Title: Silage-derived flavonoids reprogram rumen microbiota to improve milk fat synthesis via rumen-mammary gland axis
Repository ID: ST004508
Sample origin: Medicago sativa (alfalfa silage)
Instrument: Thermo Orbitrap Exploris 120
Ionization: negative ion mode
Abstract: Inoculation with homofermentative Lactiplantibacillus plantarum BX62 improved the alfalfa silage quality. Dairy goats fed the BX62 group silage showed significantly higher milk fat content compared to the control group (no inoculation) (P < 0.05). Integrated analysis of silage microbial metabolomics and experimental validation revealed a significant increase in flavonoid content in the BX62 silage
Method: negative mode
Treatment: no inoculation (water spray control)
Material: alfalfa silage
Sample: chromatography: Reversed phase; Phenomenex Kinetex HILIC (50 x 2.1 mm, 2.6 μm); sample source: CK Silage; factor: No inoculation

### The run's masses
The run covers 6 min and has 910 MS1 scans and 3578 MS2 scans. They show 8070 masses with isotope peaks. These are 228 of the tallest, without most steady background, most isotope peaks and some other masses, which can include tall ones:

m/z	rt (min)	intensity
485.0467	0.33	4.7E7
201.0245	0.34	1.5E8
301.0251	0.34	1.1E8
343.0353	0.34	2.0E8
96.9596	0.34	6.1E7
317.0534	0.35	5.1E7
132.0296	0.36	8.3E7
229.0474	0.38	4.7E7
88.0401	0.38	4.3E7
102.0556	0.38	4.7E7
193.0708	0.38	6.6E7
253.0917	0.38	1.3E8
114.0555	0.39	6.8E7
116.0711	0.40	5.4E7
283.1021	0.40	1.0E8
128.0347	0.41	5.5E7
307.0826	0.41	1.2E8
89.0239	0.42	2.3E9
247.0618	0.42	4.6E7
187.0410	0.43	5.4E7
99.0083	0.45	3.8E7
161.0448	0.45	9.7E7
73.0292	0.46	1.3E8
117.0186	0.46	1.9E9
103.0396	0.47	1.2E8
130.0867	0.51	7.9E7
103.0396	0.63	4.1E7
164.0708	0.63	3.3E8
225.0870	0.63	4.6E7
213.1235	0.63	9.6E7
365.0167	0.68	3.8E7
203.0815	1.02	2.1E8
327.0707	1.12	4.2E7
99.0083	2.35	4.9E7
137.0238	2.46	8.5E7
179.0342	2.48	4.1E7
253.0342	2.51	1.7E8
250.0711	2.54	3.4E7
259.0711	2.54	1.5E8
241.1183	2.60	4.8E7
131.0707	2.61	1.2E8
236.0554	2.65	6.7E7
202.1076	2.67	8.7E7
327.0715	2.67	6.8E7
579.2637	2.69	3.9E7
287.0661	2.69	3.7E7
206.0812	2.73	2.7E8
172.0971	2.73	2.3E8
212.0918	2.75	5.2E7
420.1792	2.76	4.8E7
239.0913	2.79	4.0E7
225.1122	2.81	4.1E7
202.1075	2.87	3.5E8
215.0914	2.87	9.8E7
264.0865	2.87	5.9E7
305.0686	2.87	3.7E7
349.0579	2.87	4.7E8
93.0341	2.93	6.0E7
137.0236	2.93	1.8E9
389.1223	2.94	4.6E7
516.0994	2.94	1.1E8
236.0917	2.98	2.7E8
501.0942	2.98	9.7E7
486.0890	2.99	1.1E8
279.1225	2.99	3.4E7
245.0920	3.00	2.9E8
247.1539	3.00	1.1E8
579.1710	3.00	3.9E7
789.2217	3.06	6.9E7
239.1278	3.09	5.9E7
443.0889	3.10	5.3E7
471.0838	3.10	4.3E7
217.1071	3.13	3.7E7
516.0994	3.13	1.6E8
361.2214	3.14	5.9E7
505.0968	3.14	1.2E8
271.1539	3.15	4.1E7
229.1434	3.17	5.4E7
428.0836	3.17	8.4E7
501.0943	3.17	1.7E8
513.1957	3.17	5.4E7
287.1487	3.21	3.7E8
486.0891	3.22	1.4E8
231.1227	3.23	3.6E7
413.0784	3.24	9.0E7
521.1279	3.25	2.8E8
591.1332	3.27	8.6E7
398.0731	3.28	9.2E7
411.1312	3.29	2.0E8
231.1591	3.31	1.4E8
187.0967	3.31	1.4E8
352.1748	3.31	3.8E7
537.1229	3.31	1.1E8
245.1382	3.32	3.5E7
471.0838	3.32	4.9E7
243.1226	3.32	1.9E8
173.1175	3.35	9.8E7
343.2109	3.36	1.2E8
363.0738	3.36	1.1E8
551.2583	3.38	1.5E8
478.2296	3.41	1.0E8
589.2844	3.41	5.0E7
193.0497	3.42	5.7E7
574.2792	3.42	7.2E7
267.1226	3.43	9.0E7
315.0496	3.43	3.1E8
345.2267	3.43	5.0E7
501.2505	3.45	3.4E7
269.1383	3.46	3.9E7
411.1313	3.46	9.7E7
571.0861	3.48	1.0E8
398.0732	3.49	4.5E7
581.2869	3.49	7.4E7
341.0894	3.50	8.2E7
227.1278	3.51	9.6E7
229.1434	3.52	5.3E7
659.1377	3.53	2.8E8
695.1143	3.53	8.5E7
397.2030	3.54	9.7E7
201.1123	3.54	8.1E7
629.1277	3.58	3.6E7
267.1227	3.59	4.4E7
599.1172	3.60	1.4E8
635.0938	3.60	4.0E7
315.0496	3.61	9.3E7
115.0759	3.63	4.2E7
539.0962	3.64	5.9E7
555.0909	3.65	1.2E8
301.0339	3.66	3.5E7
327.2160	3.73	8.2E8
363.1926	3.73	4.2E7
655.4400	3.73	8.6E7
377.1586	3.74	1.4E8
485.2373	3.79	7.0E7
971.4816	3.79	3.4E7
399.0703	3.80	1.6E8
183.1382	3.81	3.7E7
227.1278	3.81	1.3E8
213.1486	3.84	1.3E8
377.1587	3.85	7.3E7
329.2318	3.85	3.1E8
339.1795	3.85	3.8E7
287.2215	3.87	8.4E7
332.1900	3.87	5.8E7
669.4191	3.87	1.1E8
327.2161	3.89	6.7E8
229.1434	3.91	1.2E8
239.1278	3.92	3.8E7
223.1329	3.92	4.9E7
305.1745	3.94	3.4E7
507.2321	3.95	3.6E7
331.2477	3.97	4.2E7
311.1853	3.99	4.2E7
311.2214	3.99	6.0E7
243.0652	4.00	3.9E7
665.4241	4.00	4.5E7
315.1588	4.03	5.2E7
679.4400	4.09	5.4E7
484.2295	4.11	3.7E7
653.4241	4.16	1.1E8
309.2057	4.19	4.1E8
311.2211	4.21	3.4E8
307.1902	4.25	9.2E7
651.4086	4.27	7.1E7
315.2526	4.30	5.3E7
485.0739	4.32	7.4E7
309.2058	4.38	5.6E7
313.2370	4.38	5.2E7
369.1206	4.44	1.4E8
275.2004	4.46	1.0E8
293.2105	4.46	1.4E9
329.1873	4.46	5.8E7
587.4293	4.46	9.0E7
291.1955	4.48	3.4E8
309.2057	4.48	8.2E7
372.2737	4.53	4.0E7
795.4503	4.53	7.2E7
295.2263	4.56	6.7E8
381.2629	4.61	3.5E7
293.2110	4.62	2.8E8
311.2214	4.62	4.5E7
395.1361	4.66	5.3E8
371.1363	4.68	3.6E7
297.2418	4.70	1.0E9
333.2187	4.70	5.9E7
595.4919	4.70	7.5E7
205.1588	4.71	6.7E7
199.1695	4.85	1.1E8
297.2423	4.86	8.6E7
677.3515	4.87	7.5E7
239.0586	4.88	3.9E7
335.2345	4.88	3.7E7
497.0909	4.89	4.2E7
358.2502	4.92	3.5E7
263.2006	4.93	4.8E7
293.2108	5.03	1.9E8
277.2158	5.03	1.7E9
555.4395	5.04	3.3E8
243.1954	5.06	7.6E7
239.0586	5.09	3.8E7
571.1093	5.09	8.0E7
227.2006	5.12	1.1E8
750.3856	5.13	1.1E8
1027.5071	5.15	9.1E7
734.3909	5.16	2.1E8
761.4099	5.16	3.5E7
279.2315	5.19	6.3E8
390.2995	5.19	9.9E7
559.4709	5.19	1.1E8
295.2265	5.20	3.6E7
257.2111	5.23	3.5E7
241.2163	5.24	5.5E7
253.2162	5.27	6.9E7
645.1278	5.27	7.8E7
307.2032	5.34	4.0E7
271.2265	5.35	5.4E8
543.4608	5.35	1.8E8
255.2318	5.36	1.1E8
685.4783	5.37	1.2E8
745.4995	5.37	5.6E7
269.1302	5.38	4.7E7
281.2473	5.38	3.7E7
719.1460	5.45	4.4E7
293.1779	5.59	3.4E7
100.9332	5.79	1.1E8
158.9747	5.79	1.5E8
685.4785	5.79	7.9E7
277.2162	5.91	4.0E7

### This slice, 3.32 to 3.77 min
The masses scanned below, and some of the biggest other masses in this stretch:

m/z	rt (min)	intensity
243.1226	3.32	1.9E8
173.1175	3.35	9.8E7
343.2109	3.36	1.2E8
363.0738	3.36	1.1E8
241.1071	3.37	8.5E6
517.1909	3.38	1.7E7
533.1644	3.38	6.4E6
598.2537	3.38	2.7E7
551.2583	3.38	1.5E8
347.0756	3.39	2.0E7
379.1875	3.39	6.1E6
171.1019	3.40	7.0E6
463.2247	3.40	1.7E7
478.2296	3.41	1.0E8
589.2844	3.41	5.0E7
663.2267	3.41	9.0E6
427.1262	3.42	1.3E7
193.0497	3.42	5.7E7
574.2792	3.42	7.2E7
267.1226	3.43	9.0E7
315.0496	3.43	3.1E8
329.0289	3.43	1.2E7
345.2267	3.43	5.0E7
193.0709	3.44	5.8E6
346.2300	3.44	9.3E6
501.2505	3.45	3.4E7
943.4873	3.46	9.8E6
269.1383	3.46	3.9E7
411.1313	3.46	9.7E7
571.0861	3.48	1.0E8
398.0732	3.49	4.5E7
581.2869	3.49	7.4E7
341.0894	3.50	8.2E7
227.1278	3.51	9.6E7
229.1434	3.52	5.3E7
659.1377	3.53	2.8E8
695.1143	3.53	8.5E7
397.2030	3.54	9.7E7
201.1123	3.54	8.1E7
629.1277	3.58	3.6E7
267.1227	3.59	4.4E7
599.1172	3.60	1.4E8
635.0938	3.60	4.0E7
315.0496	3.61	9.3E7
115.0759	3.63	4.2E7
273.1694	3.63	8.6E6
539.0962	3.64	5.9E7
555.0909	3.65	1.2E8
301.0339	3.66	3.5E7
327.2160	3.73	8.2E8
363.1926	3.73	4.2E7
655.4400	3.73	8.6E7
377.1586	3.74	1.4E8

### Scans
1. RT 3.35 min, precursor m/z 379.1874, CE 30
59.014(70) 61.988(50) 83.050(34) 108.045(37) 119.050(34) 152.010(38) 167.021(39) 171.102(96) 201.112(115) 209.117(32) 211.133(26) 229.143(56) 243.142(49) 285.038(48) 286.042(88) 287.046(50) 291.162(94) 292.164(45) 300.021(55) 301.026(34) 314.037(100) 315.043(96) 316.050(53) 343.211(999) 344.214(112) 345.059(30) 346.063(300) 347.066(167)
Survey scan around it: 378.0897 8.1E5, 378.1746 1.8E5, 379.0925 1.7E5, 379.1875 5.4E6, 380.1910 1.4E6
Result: C18H32ClO6-; most likely C18H32O6 as [M+Cl]-. No structure assigned. This ion alone may not settle the call.
Annotated peaks:
343.211 C18H31O6-
229.143 C12H21O4-
201.112 C10H17O4-
171.102 C9H15O3-
59.014 C2H3O2-

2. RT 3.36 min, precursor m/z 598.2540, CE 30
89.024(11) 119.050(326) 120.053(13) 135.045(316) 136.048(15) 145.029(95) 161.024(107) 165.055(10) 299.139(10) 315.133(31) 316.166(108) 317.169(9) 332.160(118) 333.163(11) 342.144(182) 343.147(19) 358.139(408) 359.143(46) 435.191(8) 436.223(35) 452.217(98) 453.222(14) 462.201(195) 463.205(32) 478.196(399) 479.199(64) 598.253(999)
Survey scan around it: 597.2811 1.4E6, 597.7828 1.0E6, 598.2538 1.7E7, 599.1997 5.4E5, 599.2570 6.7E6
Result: Ranked ion formulas (unconfirmed): C34H36N3O7- 0.11. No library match.

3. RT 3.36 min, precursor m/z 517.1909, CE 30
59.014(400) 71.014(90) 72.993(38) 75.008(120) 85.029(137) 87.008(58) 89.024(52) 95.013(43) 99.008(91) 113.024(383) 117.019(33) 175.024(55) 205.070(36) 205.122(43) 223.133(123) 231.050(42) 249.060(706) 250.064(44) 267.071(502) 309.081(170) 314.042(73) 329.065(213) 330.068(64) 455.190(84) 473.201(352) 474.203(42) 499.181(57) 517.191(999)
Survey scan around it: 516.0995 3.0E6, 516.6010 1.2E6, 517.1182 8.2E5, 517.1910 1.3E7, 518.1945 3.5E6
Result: C23H33O13-; most likely C23H34O13 as [M-H]-. No structure assigned.
Annotated peaks:
517.191 precursor
499.181 C23H31O12-
473.201 C22H33O11-
455.190 C22H31O10-
309.081 C11H17O10-
267.071 C9H15O9-
249.060 C9H13O8-
231.050 C9H11O7-
223.133 C13H19O3-
205.122 C13H17O2-
205.070 C8H13O6-
175.024 C6H7O6-
117.019 C4H5O4-
113.024 C5H5O3-
99.008 C4H3O3-
95.013 C5H3O2-
89.024 C3H5O3-
87.008 C3H3O3-
85.029 C4H5O2-
75.008 C2H3O3-
72.993 C2HO3-
71.014 C3H3O2-
59.014 C2H3O2-

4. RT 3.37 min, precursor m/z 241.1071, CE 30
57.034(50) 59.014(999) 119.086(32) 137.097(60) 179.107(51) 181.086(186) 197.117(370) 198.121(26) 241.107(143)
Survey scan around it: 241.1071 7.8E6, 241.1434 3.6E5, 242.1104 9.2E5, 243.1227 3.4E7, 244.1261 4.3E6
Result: Composition C12H17O5-; not identified further.
Annotated peaks:
241.107 precursor
197.117 C11H17O3-
181.086 C10H13O3-
179.107 C11H15O2-
137.097 C9H13O-
59.014 C2H3O2-
57.034 C3H5O-

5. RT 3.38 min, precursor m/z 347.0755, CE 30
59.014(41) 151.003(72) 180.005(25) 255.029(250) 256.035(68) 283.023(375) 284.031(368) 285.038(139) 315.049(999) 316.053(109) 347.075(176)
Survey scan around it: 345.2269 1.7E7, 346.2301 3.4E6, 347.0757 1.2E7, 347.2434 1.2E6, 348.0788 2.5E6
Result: C17H15O8-; most likely C17H16O8 as [M-H]-. No structure assigned.
Annotated peaks:
347.075 precursor
315.049 C16H11O7-
284.031 C15H8O6-•
59.014 C2H3O2-
Chance of each structure for C17H16O8 [M-H]-:
COC1(O)C(=O)c2c(O)cc(O)cc2OC1(OC)c1ccc(O)cc1 (in silico) 19%
something else 81%

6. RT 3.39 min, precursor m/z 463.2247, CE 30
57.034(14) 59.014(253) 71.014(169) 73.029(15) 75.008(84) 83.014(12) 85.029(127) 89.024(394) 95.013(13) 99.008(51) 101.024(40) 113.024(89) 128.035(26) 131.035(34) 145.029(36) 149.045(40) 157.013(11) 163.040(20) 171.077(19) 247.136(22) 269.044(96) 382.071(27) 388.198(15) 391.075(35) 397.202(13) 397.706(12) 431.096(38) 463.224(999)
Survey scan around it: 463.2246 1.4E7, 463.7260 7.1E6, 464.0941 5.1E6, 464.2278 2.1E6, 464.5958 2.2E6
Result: Reads as multiply charged ion. This ion alone may not settle the call.

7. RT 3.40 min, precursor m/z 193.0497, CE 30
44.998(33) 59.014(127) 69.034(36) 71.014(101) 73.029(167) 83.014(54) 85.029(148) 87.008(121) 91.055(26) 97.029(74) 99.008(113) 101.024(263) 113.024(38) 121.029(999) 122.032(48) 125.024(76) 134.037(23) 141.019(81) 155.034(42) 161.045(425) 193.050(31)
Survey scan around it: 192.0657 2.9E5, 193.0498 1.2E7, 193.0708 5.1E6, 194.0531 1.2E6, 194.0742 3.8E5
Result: Composition C10H9O4-; not identified further.
Annotated peaks:
193.050 precursor
155.034 C7H7O4-
141.019 C6H5O4-
125.024 C6H5O3-
121.029 C7H5O2-
101.024 C4H5O3-
99.008 C4H3O3-
97.029 C5H5O2-
87.008 C3H3O3-
85.029 C4H5O2-
83.014 C4H3O2-
73.029 C3H5O2-
71.014 C3H3O2-
59.014 C2H3O2-

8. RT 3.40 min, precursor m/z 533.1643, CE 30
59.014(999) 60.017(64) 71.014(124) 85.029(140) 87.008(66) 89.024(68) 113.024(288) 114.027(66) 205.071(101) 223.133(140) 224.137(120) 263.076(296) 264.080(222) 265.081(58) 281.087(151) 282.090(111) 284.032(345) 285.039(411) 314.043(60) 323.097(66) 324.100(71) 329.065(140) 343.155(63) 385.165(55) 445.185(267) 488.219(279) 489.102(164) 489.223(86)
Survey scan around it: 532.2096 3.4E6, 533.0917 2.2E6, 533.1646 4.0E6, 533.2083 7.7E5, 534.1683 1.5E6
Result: Low-mass fragments fit 113.024 C5H5O3-, 89.024 C3H5O3-, 87.008 C3H3O3-, 85.029 C4H5O2-, 71.014 C3H3O2-, 59.014 C2H3O2-. No formula scored well. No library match.

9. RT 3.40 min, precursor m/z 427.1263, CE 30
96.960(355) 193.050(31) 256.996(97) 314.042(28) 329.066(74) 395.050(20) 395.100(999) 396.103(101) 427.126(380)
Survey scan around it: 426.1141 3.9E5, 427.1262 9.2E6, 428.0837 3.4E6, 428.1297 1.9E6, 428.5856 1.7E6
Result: Neutral losses: CH4O to 395.100. Ranked ion formulas (unconfirmed): C16H27O11S- 0.15. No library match.

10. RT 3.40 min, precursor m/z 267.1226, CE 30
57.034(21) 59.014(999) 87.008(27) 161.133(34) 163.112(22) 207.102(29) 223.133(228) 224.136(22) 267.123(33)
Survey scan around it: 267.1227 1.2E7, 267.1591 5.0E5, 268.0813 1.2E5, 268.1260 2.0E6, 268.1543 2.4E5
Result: Composition C14H19O5-; not identified further.
Annotated peaks:
267.123 precursor
223.133 C13H19O3-
59.014 C2H3O2-

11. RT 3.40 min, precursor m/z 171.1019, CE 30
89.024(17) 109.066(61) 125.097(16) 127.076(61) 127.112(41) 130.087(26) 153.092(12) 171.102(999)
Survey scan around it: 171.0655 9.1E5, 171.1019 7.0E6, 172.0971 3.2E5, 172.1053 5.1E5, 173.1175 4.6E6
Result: Composition C9H15O3-; not identified further. May be an in-source fragment.
Annotated peaks:
171.102 precursor
153.092 C9H13O2-
127.112 C8H15O-
127.076 C7H11O2-
125.097 C8H13O-
109.066 C7H9O-
89.024 C3H5O3-

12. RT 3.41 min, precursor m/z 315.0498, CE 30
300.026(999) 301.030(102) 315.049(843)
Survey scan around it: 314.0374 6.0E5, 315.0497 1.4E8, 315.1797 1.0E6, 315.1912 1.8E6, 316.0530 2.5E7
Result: Likely Isorhamnetin, COc1cc(-c2oc3cc(O)cc(O)c3c(=O)c2O)ccc1O or a close isomer (C16H12O7, [M-H]-). Class: Flavonoids.
Annotated peaks:
315.049 precursor
300.026 C15H8O7-•
Chance of each structure for C16H12O7 [M-H]-:
Isorhamnetin, COc1cc(-c2oc3cc(O)cc(O)c3c(=O)c2O)ccc1O 29%
Tamarixetin, COc1ccc(-c2oc3cc(O)cc(O)c3c(=O)c2O)cc1O 14%
3-O-methylquercetin, COc1c(-c2ccc(O)c(O)c2)oc2cc(O)cc(O)c2c1=O 3%
something else 54%

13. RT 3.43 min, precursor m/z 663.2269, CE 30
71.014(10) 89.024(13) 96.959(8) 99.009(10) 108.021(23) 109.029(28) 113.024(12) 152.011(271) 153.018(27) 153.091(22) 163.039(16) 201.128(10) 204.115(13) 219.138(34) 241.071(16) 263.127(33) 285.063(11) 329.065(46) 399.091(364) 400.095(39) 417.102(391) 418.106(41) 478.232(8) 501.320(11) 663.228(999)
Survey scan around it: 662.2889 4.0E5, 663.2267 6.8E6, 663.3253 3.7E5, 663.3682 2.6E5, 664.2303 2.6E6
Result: C32H39O15-; most likely C32H40O15 as [M-H]-. No structure assigned.
Annotated peaks:
663.228 precursor
417.102 C17H21O12-
399.091 C17H19O11-
329.065 C17H13O7-
263.127 C15H19O4-
241.071 C11H13O6-
219.138 C14H19O2-
163.039 C9H7O3-
153.091 C9H13O2-
153.018 C7H5O4-
152.011 C7H4O4-•
109.029 C6H5O2-

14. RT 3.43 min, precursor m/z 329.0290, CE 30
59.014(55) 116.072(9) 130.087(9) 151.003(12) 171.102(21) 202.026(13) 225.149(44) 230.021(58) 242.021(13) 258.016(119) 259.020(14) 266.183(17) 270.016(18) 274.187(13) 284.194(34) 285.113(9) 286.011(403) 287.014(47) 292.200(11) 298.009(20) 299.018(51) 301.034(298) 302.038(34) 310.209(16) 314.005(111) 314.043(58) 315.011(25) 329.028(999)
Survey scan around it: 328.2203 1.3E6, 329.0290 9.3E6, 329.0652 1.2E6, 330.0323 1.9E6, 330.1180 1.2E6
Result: C16H9O8-; most likely C16H10O8 as [M-H]-. No structure assigned.
Annotated peaks:
329.028 precursor
301.034 C15H9O7-

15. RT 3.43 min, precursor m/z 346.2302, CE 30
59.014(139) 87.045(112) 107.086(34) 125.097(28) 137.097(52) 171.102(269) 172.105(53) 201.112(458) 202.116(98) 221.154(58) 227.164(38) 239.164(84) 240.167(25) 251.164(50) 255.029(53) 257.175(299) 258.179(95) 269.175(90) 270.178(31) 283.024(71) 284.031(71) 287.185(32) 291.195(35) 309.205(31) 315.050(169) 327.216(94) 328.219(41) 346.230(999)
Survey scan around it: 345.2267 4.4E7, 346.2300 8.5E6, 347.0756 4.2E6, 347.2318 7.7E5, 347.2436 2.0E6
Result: C18H33O6-; most likely C18H34O6 as [M-H]-. No structure assigned. The selected precursor is its M+1 isotope peak.

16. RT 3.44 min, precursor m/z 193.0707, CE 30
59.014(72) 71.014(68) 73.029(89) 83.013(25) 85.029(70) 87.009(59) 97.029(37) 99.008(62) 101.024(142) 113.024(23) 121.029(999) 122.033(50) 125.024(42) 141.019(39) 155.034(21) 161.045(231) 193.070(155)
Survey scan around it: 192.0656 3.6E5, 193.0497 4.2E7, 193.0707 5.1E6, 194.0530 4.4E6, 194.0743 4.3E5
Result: Likely Quebrachitol, COC1C(O)C(O)C(O)C(O)C1O or a close isomer (C7H14O6, [M-H]-). The spectrum may be mixed.
Annotated peaks:
193.070 precursor
161.045 C6H9O5-
125.024 C6H5O3-
121.029 C7H5O2-
101.024 C4H5O3-
99.008 C4H3O3-
87.009 C3H3O3-
85.029 C4H5O2-
73.029 C3H5O2-
71.014 C3H3O2-
59.014 C2H3O2-
Chance of each structure for C7H14O6 [M-H]-:
Quebrachitol, COC1C(O)C(O)C(O)C(O)C1O 32%
something else 68%

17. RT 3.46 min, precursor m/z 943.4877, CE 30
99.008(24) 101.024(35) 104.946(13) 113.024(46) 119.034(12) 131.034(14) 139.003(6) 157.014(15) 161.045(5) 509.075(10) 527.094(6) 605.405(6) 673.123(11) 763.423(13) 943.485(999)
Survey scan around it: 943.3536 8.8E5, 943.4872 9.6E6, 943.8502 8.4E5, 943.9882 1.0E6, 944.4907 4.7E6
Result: C47H75O19-; most likely C47H76O19 as [M-H]-. No structure assigned.
Annotated peaks:
943.485 precursor
763.423 C41H63O13-
605.405 C35H57O8-
509.075 C18H21O17-
161.045 C6H9O5-
157.014 C6H5O5-
131.034 C5H7O4-
119.034 C4H7O4-
113.024 C5H5O3-
101.024 C4H5O3-
99.008 C4H3O3-

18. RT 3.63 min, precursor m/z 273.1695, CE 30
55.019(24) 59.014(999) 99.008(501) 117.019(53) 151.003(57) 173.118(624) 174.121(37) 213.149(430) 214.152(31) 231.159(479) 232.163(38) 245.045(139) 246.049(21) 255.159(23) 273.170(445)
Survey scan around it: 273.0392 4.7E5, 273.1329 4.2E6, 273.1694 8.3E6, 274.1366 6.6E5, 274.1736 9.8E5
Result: Composition C14H25O5-; not identified further.
Annotated peaks:
273.170 precursor
231.159 C12H23O4-
213.149 C12H21O3-
173.118 C9H17O3-
117.019 C4H5O4-
99.008 C4H3O3-
59.014 C2H3O2-

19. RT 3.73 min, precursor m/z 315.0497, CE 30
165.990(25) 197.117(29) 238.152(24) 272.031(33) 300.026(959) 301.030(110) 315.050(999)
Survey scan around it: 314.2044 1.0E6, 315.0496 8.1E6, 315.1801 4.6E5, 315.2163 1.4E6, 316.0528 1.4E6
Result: Composition C16H11O7-; not identified further. Class: Flavonoids.
Annotated peaks:
315.050 precursor
300.026 C15H8O7-•

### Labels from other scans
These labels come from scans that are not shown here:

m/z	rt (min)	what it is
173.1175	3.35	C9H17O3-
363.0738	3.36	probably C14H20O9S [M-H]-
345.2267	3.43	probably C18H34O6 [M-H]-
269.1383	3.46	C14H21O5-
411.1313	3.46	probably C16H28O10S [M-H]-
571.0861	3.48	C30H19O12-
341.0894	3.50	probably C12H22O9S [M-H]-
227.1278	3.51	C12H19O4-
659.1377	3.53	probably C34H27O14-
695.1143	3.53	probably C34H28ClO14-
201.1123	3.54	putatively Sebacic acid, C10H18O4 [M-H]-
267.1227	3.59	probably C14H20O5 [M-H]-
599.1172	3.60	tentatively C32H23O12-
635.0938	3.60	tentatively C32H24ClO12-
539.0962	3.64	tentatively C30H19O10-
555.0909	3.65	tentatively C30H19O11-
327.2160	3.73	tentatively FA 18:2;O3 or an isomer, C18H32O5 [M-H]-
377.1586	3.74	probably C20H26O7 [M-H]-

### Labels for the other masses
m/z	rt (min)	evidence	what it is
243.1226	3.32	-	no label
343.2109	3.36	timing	probably [M-H]- of the molecule that gives 379.1875 (C18H32O6)
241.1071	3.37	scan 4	C12H17O5-
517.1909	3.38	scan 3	probably C23H34O13 [M-H]-
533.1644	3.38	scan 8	no label
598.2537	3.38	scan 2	no label
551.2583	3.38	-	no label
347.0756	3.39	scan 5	probably C17H16O8 [M-H]-
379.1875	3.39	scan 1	probably C18H32O6 [M+Cl]-
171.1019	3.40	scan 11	probably C9H15O3-
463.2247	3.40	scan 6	probably a multiply charged ion
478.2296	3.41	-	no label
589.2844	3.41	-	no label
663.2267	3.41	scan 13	probably C32H40O15 [M-H]-
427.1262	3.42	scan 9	no label
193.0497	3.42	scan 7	C10H9O4-
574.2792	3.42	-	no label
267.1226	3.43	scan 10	C14H19O5-
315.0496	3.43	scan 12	likely Isorhamnetin or an isomer, C16H12O7 [M-H]-
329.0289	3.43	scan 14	probably C16H10O8 [M-H]-
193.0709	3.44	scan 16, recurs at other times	likely Quebrachitol or an isomer, C7H14O6 [M-H]- (the spectrum may be mixed) (perhaps background, or a peak's tail)
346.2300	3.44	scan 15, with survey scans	probably an isotope peak of 345.2267
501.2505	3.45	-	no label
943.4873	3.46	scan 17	probably C47H76O19 [M-H]-
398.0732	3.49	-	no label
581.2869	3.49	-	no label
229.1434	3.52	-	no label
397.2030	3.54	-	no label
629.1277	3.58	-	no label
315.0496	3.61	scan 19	C16H11O7-
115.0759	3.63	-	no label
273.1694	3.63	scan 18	C14H25O5-
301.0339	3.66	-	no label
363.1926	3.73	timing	probably [M+Cl]- of the molecule that gives 327.2160 (tentatively FA 18:2;O3 or an isomer)
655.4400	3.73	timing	probably [2M-H]- of the molecule that gives 327.2160 (tentatively FA 18:2;O3 or an isomer)

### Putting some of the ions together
- At 3.39 min, 2 masses probably come from one molecule, C18H32O6: 379.1875 [M+Cl]- and 343.2109 [M-H]-.
- At 3.73 min, 3 masses probably come from one molecule, tentatively FA 18:2;O3 or an isomer (C18H32O5): 327.2160 [M-H]-, 363.1926 [M+Cl]- and 655.4400 [2M-H]-.